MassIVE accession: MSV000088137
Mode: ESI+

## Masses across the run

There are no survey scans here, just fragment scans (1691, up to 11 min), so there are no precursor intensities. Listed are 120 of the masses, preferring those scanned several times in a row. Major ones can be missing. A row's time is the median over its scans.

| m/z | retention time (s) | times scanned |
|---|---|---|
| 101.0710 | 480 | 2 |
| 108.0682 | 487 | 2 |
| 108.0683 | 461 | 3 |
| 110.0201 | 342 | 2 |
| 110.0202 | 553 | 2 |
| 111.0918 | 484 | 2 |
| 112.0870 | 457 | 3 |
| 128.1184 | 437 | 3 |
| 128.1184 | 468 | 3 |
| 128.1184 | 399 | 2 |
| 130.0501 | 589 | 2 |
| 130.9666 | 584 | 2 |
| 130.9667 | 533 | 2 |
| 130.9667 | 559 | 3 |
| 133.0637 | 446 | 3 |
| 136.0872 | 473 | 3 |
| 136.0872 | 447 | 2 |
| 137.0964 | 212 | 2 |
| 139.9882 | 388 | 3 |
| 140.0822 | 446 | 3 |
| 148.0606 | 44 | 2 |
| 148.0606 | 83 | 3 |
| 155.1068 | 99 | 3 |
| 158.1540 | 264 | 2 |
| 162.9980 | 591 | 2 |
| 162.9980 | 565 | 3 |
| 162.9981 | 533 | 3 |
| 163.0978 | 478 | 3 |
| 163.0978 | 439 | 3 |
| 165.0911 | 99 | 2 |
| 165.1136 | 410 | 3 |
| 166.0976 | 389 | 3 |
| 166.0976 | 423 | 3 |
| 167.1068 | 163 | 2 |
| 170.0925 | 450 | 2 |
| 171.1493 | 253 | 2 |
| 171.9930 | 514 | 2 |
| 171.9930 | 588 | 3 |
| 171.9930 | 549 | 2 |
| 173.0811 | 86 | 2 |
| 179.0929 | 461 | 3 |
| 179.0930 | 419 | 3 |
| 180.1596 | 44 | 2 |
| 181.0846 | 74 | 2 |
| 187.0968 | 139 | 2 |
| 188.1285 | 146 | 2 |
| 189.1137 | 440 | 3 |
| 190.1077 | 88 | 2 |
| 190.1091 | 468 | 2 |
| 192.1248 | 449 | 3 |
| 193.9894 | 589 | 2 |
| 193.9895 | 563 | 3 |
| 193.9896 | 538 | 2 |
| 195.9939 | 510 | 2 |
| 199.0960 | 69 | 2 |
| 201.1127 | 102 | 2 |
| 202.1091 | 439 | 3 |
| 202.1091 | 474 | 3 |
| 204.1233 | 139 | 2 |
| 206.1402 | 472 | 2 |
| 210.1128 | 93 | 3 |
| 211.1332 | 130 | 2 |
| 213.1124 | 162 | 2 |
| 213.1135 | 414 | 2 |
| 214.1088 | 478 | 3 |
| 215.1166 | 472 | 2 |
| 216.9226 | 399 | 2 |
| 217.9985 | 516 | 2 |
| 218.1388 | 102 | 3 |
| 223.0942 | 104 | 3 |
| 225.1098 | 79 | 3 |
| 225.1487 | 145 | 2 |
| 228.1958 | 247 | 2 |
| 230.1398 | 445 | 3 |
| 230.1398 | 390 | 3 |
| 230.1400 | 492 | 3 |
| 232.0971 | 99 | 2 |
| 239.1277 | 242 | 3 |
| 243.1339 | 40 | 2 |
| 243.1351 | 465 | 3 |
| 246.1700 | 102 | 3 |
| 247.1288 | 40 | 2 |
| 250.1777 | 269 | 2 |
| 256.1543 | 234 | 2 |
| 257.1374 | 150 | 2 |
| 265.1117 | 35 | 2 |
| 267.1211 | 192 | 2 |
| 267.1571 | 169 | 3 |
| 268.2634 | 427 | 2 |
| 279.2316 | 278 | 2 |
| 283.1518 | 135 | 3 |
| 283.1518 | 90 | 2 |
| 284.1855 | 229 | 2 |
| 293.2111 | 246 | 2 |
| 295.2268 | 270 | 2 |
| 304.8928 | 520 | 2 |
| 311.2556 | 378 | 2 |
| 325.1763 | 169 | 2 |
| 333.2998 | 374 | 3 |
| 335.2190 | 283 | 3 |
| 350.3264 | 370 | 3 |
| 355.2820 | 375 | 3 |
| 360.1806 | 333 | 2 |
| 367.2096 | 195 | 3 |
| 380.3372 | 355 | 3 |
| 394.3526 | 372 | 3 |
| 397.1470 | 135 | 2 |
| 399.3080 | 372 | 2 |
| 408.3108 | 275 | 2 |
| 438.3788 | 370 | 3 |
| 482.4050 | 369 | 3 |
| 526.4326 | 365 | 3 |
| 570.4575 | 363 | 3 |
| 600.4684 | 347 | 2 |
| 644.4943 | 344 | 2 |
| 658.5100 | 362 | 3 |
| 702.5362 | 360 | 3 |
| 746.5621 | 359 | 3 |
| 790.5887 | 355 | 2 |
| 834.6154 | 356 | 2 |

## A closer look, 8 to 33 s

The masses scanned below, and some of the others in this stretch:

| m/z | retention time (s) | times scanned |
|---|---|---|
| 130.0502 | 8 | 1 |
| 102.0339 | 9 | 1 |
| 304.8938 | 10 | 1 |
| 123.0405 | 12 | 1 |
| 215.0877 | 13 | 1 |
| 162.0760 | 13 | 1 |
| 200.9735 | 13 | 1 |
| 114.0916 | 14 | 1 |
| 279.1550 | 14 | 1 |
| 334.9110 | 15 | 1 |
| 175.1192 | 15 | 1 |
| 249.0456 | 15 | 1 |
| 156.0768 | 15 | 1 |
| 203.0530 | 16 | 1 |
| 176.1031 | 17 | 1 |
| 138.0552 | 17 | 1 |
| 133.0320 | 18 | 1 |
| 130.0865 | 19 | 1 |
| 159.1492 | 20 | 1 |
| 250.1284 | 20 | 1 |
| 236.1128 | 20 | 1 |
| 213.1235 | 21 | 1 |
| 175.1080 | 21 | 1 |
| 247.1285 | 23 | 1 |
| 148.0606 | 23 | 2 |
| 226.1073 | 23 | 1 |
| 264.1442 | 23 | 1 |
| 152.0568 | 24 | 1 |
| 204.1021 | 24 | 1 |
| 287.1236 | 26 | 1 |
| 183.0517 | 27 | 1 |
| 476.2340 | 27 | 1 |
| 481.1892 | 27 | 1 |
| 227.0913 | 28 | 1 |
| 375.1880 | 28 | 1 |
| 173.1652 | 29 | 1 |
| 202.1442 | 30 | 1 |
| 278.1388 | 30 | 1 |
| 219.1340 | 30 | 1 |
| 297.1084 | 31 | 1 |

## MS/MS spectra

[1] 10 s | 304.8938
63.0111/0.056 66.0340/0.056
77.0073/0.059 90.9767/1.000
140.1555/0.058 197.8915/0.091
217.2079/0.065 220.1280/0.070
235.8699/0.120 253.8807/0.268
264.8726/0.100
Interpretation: Likely inorganic or metal-containing ion.

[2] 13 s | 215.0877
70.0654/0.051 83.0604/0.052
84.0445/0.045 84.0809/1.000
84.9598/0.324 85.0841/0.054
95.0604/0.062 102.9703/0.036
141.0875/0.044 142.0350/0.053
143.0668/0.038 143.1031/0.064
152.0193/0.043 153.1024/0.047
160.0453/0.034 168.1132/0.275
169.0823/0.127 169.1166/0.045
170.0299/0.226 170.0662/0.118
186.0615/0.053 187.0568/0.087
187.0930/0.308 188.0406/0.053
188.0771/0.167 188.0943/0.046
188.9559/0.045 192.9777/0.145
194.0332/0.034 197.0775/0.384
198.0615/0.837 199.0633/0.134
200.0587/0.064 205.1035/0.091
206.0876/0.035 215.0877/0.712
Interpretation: Precursor loses NH3 to 198.0615, H2O to 197.0775, CO to 187.0930, C2H7N to 170.0299. No confident formula. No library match.

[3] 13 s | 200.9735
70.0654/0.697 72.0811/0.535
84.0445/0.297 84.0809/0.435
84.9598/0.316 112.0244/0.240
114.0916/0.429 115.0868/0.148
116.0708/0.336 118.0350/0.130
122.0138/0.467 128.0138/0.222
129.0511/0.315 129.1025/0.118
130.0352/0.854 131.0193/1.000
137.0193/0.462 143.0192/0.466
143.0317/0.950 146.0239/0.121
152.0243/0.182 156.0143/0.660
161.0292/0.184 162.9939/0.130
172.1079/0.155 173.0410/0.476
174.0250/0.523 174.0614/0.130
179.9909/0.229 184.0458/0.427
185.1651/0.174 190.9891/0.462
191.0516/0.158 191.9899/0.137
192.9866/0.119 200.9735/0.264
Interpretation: Likely calcium adduct ion: CaC8H3NO3+. This scan alone may not settle the call.

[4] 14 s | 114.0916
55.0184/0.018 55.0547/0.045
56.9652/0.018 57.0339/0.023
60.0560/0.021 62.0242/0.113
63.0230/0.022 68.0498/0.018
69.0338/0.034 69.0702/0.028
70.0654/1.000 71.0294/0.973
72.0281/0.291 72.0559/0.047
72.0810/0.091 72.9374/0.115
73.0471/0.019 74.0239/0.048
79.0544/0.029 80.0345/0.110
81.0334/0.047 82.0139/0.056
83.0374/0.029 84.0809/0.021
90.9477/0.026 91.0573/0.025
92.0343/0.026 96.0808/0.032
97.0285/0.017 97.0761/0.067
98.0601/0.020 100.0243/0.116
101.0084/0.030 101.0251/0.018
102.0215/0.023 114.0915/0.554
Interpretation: Ion C6H12NO+, likely [M+H]+ of C6H11NO; structure open.

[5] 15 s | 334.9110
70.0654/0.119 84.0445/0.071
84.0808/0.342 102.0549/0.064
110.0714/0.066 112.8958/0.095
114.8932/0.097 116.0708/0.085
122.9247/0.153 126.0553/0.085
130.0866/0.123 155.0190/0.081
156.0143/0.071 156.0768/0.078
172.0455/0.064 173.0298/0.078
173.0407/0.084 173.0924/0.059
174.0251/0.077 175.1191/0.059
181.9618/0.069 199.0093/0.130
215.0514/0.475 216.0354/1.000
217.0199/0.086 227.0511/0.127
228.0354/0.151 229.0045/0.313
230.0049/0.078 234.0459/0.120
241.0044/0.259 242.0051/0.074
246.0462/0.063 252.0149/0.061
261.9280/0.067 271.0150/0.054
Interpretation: Likely inorganic or metal-containing ion. This scan alone may not settle the call.

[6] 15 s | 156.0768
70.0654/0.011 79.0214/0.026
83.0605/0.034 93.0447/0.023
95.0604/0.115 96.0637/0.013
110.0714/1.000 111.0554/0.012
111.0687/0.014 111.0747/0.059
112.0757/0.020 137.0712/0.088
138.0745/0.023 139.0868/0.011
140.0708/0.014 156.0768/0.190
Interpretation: Likely histidine, NC(Cc1c[nH]cn1)C(=O)O (C6H9N3O2, [M+H]+).
Assigned peaks: 95.0604 C5H7N2+ (CH3NO2 lost); 110.0714 C5H8N3+ histidine immonium; 156.0768 C6H10N3O2+ precursor
Chance of each structure for C6H9N3O2 [M+H]+: histidine, NC(Cc1c[nH]cn1)C(=O)O: 0.83; other: 0.17

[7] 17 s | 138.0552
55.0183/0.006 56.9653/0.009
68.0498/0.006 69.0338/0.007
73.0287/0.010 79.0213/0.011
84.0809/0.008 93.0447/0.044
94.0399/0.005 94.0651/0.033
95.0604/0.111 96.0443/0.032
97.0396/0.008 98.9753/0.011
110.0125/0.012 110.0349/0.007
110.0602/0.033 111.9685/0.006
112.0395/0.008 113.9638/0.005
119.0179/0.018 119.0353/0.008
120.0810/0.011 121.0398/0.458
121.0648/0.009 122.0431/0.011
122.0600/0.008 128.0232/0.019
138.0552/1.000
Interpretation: Tentative composition C7H8NO2+.

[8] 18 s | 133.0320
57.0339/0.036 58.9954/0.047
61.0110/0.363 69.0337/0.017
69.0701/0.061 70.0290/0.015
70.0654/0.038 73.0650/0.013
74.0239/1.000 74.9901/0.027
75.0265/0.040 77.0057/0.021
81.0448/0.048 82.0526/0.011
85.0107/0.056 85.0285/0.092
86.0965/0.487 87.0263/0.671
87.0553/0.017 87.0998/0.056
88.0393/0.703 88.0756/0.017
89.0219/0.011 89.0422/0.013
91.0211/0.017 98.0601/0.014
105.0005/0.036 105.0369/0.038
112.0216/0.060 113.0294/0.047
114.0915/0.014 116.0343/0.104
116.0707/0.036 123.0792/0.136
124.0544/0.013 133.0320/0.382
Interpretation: Precursor loses CH2O2 to 87.0263. By mass alone: 85.0285 C4H5O2+, 69.0701 C5H9+. No confident formula. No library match.

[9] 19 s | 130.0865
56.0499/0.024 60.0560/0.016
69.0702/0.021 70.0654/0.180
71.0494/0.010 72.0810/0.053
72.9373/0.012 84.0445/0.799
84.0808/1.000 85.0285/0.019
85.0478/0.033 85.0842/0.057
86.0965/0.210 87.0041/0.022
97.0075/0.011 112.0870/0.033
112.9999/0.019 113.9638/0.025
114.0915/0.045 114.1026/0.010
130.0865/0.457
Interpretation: [M+H]+ of C6H11NO2; best candidate, uncertain: Pipecolic acid, O=C(O)C1CCCCN1.
Assigned peaks: 70.0654 C4H8N+ (C2H4O2 lost); 72.0810 C4H10N+ (C2H2O2 lost); 84.0445 C4H6NO+ (C2H6O lost); 84.0808 C5H10N+ (CH2O2 lost); 86.0965 C5H12N+ (CO2 lost); 130.0865 C6H12NO2+ precursor
Chance of each structure for C6H11NO2 [M+H]+: Pipecolic acid, O=C(O)C1CCCCN1: 0.68; other: 0.32

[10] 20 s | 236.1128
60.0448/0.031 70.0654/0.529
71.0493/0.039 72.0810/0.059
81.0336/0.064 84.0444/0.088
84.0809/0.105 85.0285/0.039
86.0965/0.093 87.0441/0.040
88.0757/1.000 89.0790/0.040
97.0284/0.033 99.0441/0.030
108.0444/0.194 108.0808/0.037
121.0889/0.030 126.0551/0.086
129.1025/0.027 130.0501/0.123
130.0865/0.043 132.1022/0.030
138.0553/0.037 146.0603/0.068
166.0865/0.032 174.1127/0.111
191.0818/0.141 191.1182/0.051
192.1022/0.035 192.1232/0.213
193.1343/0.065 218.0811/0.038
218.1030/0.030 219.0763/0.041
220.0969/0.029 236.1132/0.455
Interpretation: Ion C9H18NO6+, likely [M+H]+ of C9H17NO6; structure open. This scan alone may not settle the call.
Assigned peaks: 70.0654 C4H8N+; 72.0810 C4H10N+; 81.0336 C5H5O+; 84.0444 C4H6NO+; 84.0809 C5H10N+; 86.0965 C5H12N+; 87.0441 C4H7O2+; 88.0757 C4H10NO+; 108.0444 C6H6NO+; 126.0551 C6H8NO2+; 130.0501 C5H8NO3+; 130.0865 C6H12NO2+; 146.0603 C9H8NO+; 174.1127 C8H16NO3+ (CH2O3 lost); 192.1232 C8H18NO4+ (CO2 lost); 236.1132 C9H18NO6+ precursor

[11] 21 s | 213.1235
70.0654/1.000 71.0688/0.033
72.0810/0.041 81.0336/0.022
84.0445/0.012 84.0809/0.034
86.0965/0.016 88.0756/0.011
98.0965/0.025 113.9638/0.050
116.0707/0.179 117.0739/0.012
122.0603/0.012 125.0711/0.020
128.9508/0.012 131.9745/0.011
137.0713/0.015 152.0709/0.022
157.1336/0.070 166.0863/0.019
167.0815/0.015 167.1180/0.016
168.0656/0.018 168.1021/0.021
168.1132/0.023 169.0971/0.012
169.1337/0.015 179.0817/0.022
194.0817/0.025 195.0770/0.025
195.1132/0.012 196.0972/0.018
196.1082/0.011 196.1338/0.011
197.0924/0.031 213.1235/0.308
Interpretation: Likely Pro-Pro, O=C(O)C1CCCN1C(=O)C1CCCN1 or a close isomer (C10H16N2O3, [M+H]+). Likely class: Carboxylic acids and derivatives.
Assigned peaks: 70.0654 C4H8N+; 72.0810 C4H10N+; 116.0707 C5H10NO2+ (C5H7NO lost); 157.1336 C8H17N2O+ (C2O2 lost); 213.1235 C10H17N2O3+ precursor

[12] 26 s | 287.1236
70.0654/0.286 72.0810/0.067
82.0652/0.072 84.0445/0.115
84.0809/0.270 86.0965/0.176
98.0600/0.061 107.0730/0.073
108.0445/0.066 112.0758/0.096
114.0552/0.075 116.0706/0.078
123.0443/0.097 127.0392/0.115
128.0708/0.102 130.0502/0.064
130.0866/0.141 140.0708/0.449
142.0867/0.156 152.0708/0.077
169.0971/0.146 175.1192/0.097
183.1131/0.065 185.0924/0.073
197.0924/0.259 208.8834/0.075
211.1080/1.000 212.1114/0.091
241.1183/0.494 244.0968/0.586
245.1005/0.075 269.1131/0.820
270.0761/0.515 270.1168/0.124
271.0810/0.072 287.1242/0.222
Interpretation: Ion C12H19N2O6+, likely [M+H]+ of C12H18N2O6; structure open.
Assigned peaks: 70.0654 C4H8N+; 72.0810 C4H10N+; 82.0652 C5H8N+; 84.0445 C4H6NO+; 84.0809 C5H10N+; 86.0965 C5H12N+; 98.0600 C5H8NO+; 108.0445 C6H6NO+; 112.0758 C6H10NO+; 114.0552 C5H8NO2+; 116.0706 C5H10NO2+; 123.0443 C7H7O2+; 127.0392 C6H7O3+; 128.0708 C6H10NO2+; 130.0502 C5H8NO3+; 130.0866 C6H12NO2+; 140.0708 C7H10NO2+; 142.0867 C7H12NO2+; 152.0708 C8H10NO2+; 169.0971 C8H13N2O2+; 183.1131 C9H15N2O2+; 185.0924 C8H13N2O3+; 197.0924 C9H13N2O3+ (C3H6O3 lost); 211.1080 C10H15N2O3+ (C2H4O3 lost); 241.1183 C11H17N2O4+ (CH2O2 lost); 269.1131 C12H17N2O5+ (H2O lost); 287.1242 C12H19N2O6+ precursor

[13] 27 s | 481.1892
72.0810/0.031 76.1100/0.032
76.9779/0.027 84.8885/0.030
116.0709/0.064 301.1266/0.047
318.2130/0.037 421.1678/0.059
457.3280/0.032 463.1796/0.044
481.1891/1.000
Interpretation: Tentative composition C18H34NaO13+. This ion alone may not settle the call.

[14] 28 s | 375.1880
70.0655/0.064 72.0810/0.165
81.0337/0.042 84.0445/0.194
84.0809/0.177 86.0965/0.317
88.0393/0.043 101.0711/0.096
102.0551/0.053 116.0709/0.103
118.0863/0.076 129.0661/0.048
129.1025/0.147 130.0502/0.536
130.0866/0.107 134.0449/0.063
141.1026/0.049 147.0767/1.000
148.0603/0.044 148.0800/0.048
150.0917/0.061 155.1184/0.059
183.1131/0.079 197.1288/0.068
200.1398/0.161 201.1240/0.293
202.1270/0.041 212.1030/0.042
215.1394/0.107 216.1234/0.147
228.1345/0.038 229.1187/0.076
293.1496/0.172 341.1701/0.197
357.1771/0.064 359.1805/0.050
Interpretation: Tentatively Leu-Asp-Gln, CC(C)CC(N)C(=O)NC(CC(=O)O)C(=O)NC(CCC(N)=O)C(=O)O or a related isomer (C15H26N4O7, [M+H]+). Likely class: Polypeptides.
Assigned peaks: 70.0655 C4H8N+; 72.0810 C4H10N+; 81.0337 C5H5O+; 84.0445 C4H6NO+; 84.0809 C5H10N+; 86.0965 C5H12N+; 88.0393 C3H6NO2+; 101.0711 C4H9N2O+; 102.0551 C4H8NO2+; 116.0709 C5H10NO2+; 118.0863 C5H12NO2+; 129.0661 C5H9N2O2+; 129.1025 C6H13N2O+; 130.0502 C5H8NO3+; 130.0866 C6H12NO2+; 134.0449 C4H8NO4+; 141.1026 C7H13N2O+; 147.0767 C5H11N2O3+; 148.0603 C5H10NO4+; 150.0917 C9H12NO+; 155.1184 C8H15N2O+; 183.1131 C9H15N2O2+; 197.1288 C10H17N2O2+; 200.1398 C9H18N3O2+; 201.1240 C9H17N2O3+; 212.1030 C9H14N3O3+; 215.1394 C10H19N2O3+; 216.1234 C10H18NO4+; 229.1187 C10H17N2O4+; 357.1771 C15H25N4O6+ (H2O lost)
Chance of each structure for C15H26N4O7 [M+H]+: Leu-Asp-Gln, CC(C)CC(N)C(=O)NC(CC(=O)O)C(=O)NC(CCC(N)=O)C(=O)O: 0.16; other: 0.84

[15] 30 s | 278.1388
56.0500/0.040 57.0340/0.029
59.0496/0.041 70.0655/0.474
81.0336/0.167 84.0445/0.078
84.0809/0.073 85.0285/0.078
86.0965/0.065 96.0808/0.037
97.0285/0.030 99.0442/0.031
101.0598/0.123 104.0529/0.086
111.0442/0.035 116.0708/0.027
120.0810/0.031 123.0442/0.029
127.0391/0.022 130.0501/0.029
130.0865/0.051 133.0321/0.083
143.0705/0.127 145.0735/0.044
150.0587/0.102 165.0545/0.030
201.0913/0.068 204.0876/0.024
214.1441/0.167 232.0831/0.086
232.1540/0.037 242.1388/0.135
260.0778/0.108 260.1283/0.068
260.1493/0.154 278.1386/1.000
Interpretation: Tentative composition C15H20NO4+.
Assigned peaks: 56.0500 C3H6N+; 57.0340 C3H5O+; 59.0496 C3H7O+; 70.0655 C4H8N+; 81.0336 C5H5O+; 84.0445 C4H6NO+; 84.0809 C5H10N+; 85.0285 C4H5O2+; 86.0965 C5H12N+; 96.0808 C6H10N+; 97.0285 C5H5O2+; 99.0442 C5H7O2+; 101.0598 C5H9O2+; 111.0442 C6H7O2+; 116.0708 C5H10NO2+; 120.0810 C8H10N+; 123.0442 C7H7O2+; 127.0391 C6H7O3+; 130.0501 C5H8NO3+; 130.0865 C6H12NO2+; 143.0705 C7H11O3+; 165.0545 C9H9O3+; 201.0913 C13H13O2+ (C2H7NO2 lost); 260.1283 C15H18NO3+ (H2O lost); 278.1386 C15H20NO4+ precursor

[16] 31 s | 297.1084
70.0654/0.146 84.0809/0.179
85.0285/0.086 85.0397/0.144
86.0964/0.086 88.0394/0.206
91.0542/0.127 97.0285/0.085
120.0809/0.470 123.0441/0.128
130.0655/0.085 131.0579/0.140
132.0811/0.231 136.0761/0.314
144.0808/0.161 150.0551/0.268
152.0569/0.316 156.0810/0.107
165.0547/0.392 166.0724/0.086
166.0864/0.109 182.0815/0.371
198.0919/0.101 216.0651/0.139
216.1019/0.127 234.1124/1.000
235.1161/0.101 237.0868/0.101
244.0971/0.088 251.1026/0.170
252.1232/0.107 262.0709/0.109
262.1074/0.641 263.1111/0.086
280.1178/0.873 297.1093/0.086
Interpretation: Ion C13H17N2O6+, likely [M+H]+ of C13H16N2O6; structure open.
Assigned peaks: 70.0654 C4H8N+; 84.0809 C5H10N+; 85.0285 C4H5O2+; 85.0397 C3H5N2O+; 86.0964 C5H12N+; 88.0394 C3H6NO2+; 91.0542 C7H7+; 97.0285 C5H5O2+; 120.0809 C8H10N+; 123.0441 C7H7O2+; 130.0655 C9H8N+; 132.0811 C9H10N+; 136.0761 C8H10NO+; 144.0808 C10H10N+; 150.0551 C8H8NO2+; 156.0810 C11H10N+; 165.0547 C9H9O3+; 166.0864 C9H12NO2+; 182.0815 C9H12NO3+; 216.0651 C12H10NO3+; 237.0868 C11H13N2O4+ (C2H4O2 lost); 251.1026 C12H15N2O4+ (CH2O2 lost); 262.0709 C13H12NO5+ (H2O + NH3 lost); 297.1093 C13H17N2O6+ precursor
Chance of each structure for C13H16N2O6 [M+H]+: Aspartyltyrosine, NC(CC(=O)O)C(=O)NC(Cc1ccc(O)cc1)C(=O)O: 0.28; other: 0.72

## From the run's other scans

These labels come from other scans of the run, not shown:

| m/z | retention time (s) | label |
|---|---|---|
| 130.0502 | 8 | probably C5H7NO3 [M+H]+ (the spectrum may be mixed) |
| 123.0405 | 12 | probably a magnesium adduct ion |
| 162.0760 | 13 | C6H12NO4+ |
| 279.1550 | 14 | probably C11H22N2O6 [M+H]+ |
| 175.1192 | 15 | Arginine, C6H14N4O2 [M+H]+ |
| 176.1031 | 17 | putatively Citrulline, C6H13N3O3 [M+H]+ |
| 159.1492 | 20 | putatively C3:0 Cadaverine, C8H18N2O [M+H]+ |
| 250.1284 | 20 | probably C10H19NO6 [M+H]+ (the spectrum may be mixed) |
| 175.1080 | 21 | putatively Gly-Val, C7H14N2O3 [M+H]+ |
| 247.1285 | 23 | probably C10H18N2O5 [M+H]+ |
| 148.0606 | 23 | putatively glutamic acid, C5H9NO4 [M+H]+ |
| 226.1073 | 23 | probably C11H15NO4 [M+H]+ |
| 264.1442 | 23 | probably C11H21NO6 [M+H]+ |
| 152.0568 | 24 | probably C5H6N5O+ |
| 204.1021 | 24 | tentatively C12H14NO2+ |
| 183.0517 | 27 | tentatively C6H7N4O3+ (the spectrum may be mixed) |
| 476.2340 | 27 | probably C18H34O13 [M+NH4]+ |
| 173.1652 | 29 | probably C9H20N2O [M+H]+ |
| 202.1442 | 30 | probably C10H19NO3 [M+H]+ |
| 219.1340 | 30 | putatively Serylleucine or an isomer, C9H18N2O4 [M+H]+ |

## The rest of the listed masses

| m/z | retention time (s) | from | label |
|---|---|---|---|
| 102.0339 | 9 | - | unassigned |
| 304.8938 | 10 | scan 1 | probably an inorganic or metal-containing ion |
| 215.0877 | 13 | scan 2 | unassigned |
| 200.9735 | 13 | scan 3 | probably a calcium adduct ion |
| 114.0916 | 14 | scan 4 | probably C6H11NO [M+H]+ |
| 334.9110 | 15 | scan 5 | probably an inorganic or metal-containing ion |
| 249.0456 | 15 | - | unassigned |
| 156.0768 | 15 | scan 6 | likely histidine, C6H9N3O2 [M+H]+ |
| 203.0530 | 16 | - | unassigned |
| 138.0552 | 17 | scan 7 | tentatively C7H8NO2+ |
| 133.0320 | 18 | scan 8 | unassigned |
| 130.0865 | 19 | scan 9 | tentatively Pipecolic acid, C6H11NO2 [M+H]+ |
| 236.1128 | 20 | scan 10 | probably C9H17NO6 [M+H]+ |
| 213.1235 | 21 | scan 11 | likely Pro-Pro or an isomer, C10H16N2O3 [M+H]+ |
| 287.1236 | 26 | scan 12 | probably C12H18N2O6 [M+H]+ |
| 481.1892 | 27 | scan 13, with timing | probably [M+Na]+ of the molecule that gives 476.2340 (C18H34O13) |
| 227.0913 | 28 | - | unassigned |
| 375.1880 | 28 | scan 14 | tentatively Leu-Asp-Gln or an isomer, C15H26N4O7 [M+H]+ |
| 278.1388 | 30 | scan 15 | tentatively C15H20NO4+ |
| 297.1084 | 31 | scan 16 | probably C13H16N2O6 [M+H]+ |

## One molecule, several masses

- At 27 s, 2 masses probably come from one molecule, C18H34O13: 476.2340 [M+NH4]+ and 481.1892 [M+Na]+.